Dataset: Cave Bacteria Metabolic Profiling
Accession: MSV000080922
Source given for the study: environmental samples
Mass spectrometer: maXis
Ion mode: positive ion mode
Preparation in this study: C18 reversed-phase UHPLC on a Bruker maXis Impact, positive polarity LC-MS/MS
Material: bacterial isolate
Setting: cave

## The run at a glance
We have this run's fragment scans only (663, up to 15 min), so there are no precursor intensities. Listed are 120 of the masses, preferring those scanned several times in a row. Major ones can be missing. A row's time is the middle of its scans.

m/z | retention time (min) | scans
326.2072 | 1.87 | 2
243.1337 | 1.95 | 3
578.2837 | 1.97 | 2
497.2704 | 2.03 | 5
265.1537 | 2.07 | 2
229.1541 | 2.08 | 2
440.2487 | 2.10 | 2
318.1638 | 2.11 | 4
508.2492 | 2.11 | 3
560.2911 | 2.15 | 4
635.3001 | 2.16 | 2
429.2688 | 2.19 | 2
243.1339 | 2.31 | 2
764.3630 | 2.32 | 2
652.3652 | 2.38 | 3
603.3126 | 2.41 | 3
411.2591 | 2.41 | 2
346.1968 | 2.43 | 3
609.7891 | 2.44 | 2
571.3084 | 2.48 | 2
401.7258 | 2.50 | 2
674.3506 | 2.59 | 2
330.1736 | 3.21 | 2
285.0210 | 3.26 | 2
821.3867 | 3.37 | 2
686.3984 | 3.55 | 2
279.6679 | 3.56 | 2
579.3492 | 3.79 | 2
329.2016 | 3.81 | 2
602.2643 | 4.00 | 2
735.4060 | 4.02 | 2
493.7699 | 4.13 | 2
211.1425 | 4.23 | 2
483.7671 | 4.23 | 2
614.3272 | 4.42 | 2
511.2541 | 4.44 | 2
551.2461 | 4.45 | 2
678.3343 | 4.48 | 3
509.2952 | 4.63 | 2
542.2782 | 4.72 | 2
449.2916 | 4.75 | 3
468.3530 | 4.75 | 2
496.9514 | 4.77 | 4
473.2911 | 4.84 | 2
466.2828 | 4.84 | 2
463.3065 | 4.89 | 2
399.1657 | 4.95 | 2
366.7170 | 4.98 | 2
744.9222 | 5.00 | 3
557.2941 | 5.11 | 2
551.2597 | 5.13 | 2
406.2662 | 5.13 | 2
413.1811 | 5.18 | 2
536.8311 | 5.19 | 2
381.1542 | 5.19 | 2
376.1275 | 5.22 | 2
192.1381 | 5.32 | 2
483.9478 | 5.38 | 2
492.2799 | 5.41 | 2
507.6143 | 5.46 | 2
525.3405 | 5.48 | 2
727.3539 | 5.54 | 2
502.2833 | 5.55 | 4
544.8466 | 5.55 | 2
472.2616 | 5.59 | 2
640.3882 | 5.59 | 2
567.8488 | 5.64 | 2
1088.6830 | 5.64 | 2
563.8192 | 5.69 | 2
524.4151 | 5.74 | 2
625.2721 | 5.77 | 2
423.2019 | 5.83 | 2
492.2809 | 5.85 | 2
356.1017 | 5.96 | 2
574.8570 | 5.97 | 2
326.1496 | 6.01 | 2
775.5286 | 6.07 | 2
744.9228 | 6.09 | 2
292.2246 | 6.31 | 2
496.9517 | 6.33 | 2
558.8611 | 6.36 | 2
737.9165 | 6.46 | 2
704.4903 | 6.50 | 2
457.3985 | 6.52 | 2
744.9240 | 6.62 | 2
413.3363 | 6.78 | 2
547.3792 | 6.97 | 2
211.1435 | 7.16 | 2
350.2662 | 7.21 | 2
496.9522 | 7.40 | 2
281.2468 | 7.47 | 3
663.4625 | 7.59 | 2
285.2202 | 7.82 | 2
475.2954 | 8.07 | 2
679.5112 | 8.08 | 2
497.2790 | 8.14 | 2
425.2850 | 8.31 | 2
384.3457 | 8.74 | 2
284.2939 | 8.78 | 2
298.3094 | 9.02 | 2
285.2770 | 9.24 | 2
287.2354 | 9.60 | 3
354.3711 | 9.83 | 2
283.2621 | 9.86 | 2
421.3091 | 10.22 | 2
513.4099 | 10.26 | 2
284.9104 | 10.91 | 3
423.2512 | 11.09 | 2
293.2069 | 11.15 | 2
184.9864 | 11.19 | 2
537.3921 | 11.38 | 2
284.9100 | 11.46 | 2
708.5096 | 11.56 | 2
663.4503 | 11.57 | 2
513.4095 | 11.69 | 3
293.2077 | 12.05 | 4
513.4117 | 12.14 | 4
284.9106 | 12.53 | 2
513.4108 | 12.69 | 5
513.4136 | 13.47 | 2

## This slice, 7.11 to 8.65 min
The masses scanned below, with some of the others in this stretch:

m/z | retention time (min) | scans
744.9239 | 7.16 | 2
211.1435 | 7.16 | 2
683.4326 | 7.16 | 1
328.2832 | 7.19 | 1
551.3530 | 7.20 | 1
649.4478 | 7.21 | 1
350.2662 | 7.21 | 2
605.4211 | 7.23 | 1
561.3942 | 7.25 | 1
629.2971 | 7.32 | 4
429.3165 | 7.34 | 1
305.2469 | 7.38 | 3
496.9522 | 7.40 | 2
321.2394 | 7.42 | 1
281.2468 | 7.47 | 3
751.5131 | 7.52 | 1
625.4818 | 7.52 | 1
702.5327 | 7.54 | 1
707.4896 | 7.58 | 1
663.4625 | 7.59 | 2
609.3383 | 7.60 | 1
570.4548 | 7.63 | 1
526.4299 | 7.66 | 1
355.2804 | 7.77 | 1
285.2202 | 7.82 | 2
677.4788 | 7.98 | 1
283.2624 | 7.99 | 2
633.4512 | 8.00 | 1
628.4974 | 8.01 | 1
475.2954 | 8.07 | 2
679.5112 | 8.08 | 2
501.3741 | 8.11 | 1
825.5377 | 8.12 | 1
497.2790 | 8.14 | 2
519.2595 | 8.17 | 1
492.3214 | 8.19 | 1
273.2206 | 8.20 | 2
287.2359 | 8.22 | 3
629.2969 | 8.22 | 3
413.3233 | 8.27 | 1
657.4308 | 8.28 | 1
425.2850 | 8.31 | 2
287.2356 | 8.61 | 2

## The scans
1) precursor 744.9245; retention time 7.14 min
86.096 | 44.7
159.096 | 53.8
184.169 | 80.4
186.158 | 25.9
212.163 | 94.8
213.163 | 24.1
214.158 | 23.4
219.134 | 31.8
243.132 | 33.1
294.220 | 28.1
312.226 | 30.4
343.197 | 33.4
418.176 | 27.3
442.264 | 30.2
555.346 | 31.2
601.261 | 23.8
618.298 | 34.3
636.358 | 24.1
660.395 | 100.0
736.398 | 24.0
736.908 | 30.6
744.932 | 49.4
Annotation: Low-mass fragments fit 86.096 C5H12N+. Often a marker: 86.096 (leucine or isoleucine immonium); isomers are possible.

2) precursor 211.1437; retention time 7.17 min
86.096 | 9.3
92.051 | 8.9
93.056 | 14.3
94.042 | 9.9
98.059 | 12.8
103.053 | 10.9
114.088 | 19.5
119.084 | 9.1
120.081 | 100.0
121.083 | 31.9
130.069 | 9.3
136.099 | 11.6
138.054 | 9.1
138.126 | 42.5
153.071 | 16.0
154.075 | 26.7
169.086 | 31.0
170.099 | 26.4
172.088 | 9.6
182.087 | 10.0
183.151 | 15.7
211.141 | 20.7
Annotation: Mass differences fit CO to 183.151, C3H9NO2 to 120.081. Assigned ions: 183.151 C10H19N2O+, 138.126 C9H16N+, 120.081 C8H10N+. Tentative composition C11H19N2O2+.
Structure candidates for C11H18N2O2 [M+H]+, most likely first: Cyclo(proline-leucine), CC(C)CC1NC(=O)C2CCCN2C1=O 0.25; none of these 0.75

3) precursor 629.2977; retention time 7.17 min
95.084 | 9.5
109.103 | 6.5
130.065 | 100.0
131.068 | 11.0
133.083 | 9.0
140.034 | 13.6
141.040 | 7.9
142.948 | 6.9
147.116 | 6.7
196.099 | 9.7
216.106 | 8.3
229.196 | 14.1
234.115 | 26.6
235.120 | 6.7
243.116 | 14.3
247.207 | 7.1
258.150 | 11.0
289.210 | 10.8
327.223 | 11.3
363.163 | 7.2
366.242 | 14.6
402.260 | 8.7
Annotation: Low-mass fragments fit 109.103 C8H13+.

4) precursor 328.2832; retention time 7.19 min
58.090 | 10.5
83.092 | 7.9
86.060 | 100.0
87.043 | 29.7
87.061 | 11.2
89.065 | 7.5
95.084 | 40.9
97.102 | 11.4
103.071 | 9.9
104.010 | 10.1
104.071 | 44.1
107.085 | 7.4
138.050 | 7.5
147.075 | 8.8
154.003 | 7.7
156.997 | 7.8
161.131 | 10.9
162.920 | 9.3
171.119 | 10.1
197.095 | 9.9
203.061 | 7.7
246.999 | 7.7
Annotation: The ion is C19H38NO3+.

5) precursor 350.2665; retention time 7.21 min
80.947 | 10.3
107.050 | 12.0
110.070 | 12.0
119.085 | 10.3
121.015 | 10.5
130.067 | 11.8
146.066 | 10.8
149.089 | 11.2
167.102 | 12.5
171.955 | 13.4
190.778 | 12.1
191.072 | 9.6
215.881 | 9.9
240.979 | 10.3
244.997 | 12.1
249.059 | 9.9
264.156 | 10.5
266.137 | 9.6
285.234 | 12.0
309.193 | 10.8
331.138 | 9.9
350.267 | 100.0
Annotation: The ion is C19H37NNaO3+. Another ion of the same compound would help confirm this.

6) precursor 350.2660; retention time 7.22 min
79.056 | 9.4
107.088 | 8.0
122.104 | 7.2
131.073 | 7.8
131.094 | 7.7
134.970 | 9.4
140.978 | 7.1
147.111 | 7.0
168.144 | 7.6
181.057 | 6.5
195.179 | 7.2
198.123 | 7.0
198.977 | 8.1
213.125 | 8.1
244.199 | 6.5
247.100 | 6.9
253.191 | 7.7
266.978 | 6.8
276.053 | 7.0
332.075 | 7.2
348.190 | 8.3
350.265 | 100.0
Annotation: The ion is C19H37NNaO3+. Another ion of the same compound would help confirm this.

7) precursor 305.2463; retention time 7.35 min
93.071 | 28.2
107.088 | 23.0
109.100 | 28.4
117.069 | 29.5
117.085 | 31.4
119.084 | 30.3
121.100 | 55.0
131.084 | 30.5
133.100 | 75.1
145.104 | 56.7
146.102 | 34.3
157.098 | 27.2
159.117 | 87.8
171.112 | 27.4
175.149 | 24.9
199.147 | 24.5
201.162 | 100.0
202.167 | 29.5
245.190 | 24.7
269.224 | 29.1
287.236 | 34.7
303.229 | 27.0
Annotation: Peaks explained: 201.162 C15H21+, 159.117 C12H15+, 133.100 C10H13+, 121.100 C9H13+. The ion is C20H33O2+.
Structure candidates for C20H32O2 [M+H]+, most likely first: Drostanolone, CC1CC2(C)C(CCC3C4CCC(O)C4(C)CCC32)CC1=O 0.06; CC1CCC2(C)C(CCC3C4CCC(=O)C4(C)CC(O)C32)C1 0.05; none of these 0.89

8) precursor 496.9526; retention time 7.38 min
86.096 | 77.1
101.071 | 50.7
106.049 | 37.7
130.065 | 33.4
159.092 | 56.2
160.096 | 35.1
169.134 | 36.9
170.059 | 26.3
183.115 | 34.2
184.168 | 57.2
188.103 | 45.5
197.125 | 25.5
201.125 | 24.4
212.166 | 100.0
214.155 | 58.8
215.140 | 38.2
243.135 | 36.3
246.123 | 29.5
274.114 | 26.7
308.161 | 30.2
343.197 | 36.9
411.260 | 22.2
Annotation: Low-mass fragments fit 106.049 C3H8NO3+, 101.071 C4H9N2O+, 86.096 C5H12N+. Often a marker: 86.096 (leucine or isoleucine immonium); isomers are possible.

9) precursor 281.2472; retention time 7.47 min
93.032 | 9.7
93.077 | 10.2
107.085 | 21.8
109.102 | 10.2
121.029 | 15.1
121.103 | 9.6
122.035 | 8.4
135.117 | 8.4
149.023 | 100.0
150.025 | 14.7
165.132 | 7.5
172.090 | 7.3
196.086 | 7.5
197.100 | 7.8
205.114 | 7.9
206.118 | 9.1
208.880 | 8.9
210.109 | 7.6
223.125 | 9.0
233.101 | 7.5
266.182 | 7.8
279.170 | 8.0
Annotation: Assigned product ions: 135.117 C10H15+, 121.103 C9H13+, 109.102 C8H13+, 107.085 C8H11+, 93.032 C6H5O+. Tentative composition C18H33O2+. Some main peaks are unassigned, so the spectrum may be mixed.

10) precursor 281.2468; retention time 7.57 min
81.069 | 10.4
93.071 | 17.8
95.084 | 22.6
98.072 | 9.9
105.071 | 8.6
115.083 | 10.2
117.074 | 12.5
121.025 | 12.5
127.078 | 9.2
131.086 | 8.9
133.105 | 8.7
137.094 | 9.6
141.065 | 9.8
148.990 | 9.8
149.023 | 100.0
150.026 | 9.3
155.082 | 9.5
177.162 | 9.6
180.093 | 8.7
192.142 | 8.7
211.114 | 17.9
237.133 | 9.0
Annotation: Tentative composition C18H33O2+. A better scan would help confirm this. Some main peaks are unassigned, so the spectrum may be mixed.

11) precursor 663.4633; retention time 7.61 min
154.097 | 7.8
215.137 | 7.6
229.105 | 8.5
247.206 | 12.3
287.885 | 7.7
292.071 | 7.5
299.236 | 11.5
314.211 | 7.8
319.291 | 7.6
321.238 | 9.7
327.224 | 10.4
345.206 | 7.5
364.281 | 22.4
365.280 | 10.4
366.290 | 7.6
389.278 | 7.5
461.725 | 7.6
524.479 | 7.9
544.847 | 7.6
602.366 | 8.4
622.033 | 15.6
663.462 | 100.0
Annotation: Tentative composition C33H68NaO11+. Another ion of the same compound would help confirm this.

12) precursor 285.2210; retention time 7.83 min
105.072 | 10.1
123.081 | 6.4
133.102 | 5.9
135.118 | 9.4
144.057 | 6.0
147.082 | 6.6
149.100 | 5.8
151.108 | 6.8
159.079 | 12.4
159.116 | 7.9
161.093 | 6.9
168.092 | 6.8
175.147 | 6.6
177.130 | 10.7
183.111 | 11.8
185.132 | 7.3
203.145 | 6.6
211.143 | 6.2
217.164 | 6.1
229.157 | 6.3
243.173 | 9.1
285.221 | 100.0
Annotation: Mass differences fit C3H6 to 243.173, C4H8 to 229.157. Fragments: 243.173 C17H23O+, 159.116 C12H15+, 159.079 C11H11O+, 135.118 C10H15+. Tentative composition C20H29O+.

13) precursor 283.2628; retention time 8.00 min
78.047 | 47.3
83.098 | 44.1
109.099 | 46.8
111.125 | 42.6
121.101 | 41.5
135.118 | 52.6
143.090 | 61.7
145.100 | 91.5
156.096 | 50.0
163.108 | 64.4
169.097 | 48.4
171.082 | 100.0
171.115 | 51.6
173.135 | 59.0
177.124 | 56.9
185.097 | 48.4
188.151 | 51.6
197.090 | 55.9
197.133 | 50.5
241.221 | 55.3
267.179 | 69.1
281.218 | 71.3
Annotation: Tentative composition C18H35O2+. A better scan would help confirm this. Some main peaks are unassigned, so the spectrum may be mixed.

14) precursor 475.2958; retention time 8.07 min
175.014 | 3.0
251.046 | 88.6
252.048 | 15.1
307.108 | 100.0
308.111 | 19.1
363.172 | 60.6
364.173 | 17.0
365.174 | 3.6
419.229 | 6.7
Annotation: Peaks explained: 363.172 C20H28O4P+, 307.108 C16H20O4P+, 251.046 C12H12O4P+. C28H44O4P+; most likely C28H43O4P as [M+H]+. No structure assigned. Class: Organic phosphoric acids and derivatives.

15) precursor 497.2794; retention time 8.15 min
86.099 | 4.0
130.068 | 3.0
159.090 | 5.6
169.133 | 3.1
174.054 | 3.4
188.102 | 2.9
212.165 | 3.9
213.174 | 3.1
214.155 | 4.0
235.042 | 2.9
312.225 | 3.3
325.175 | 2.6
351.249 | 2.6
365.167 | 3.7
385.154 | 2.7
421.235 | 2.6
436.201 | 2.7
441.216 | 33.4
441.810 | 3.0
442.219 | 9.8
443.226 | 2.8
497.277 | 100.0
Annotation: Elutes with scan 14, and together they fit one molecule, C28H43O4P, as [M+H]+ there and [M+Na]+ here. Mass differences fit C4H8 to 441.216. Tentatively bis(2,4-ditert-butylphenyl) hydrogen phosphate, CC(C)(C)c1ccc(OP(=O)(O)Oc2ccc(C(C)(C)C)cc2C(C)(C)C)c(C(C)(C)C)c1 (C28H43O4P, [M+Na]+). Class: Organic phosphoric acids and derivatives. Another ion of the same compound would help confirm this.

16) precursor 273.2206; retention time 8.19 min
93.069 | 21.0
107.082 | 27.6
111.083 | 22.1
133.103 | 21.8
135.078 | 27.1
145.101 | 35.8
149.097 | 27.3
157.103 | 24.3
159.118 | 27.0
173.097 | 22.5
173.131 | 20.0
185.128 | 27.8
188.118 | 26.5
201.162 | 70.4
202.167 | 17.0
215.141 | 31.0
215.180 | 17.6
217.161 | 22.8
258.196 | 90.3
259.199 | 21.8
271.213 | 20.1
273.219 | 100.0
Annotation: Peaks explained: 201.162 C15H21+, 145.101 C11H13+. Tentative composition C19H29O+.
Structure candidates for C19H28O [M+H]+, most likely first: 5a-Androst-3-en-17-one, CC12CCC3C(CCC4C=CCCC43C)C1CCC2=O 0.05; CC1CC2(C)C(=O)CCC2C2CCC3=CCCCC3C12 0.04; CC12CCC3C(CCC4=CCCCC43C)C1CCC2=O 0.04; none of these 0.87

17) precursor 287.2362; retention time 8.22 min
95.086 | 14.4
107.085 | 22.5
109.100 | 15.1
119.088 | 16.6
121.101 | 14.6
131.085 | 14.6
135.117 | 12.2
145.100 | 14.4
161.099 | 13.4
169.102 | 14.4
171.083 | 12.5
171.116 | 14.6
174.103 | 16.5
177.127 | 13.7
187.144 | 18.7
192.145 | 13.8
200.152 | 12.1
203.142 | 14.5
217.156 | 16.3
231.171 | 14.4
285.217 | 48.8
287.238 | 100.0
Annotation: Mass differences fit C4H8 to 231.171. Assigned product ions: 109.100 C8H13+, 107.085 C8H11+. The ion is C20H31O+.

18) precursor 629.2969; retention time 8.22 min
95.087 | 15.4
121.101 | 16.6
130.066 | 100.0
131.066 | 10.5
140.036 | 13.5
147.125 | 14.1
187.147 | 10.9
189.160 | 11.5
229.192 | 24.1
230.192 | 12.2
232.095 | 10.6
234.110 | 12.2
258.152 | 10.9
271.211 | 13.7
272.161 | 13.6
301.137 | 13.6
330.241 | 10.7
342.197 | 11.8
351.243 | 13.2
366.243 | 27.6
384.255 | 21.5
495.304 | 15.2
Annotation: Low-mass fragments fit 147.125 C5H15N4O+, 95.087 C7H11+.

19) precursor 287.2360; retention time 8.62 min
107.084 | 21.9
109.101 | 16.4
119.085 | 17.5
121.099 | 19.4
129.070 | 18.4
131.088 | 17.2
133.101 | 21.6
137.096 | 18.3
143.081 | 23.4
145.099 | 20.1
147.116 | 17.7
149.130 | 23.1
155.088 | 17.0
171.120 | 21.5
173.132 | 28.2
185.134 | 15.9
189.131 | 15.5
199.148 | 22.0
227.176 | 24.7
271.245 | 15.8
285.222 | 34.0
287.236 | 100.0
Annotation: Fragment formulas: 199.148 C15H19+, 173.132 C13H17+, 107.084 C8H11+. The ion is C20H31O+.

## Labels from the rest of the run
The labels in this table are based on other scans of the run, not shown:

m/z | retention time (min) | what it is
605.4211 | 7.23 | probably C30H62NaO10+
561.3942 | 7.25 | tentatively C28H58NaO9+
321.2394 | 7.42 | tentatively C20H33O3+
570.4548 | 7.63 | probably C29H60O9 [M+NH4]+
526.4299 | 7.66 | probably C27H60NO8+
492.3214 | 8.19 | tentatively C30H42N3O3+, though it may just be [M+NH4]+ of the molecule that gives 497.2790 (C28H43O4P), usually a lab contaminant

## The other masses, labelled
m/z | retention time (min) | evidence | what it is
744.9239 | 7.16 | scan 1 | unassigned
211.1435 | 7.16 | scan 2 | tentatively C11H19N2O2+
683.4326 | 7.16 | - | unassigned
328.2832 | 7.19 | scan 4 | C19H38NO3+
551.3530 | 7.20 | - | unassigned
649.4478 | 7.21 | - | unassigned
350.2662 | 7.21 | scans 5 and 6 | probably C19H37NNaO3+
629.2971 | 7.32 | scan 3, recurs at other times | unassigned (perhaps background, or a peak's tail)
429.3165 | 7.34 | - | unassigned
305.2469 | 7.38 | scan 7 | C20H33O2+
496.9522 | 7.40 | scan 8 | unassigned
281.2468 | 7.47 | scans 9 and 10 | tentatively C18H33O2+ (the spectrum may be mixed)
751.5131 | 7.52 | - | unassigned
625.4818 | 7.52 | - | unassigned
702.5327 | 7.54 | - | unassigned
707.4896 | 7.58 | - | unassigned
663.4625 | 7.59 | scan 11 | tentatively C33H68NaO11+
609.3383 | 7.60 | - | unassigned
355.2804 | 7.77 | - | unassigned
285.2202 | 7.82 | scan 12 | tentatively C20H29O+
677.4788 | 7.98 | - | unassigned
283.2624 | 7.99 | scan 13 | tentatively C18H35O2+ (the spectrum may be mixed)
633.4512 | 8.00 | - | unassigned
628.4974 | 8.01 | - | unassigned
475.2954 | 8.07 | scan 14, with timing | probably [M+H]+ of the molecule that gives 497.2790 (C28H43O4P), usually a lab contaminant
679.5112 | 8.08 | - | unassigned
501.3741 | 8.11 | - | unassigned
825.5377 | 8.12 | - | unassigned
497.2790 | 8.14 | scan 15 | tentatively bis(2,4-ditert-butylphenyl) hydrogen phosphate, C28H43O4P [M+Na]+, usually a lab contaminant
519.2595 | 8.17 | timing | probably [M+2Na-H]+ of the molecule that gives 497.2790 (C28H43O4P), usually a lab contaminant
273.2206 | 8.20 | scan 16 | tentatively C19H29O+
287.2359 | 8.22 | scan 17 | C20H31O+
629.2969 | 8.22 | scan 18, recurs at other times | unassigned (perhaps background, or a peak's tail)
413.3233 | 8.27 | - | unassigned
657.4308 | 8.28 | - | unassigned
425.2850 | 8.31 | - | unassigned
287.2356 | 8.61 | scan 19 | C20H31O+

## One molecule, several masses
- At 8.14 min, 3 masses probably come from one molecule, tentatively bis(2,4-ditert-butylphenyl) hydrogen phosphate (C28H43O4P), usually a lab contaminant: 497.2790 [M+Na]+, 475.2954 [M+H]+ and 519.2595 [M+2Na-H]+.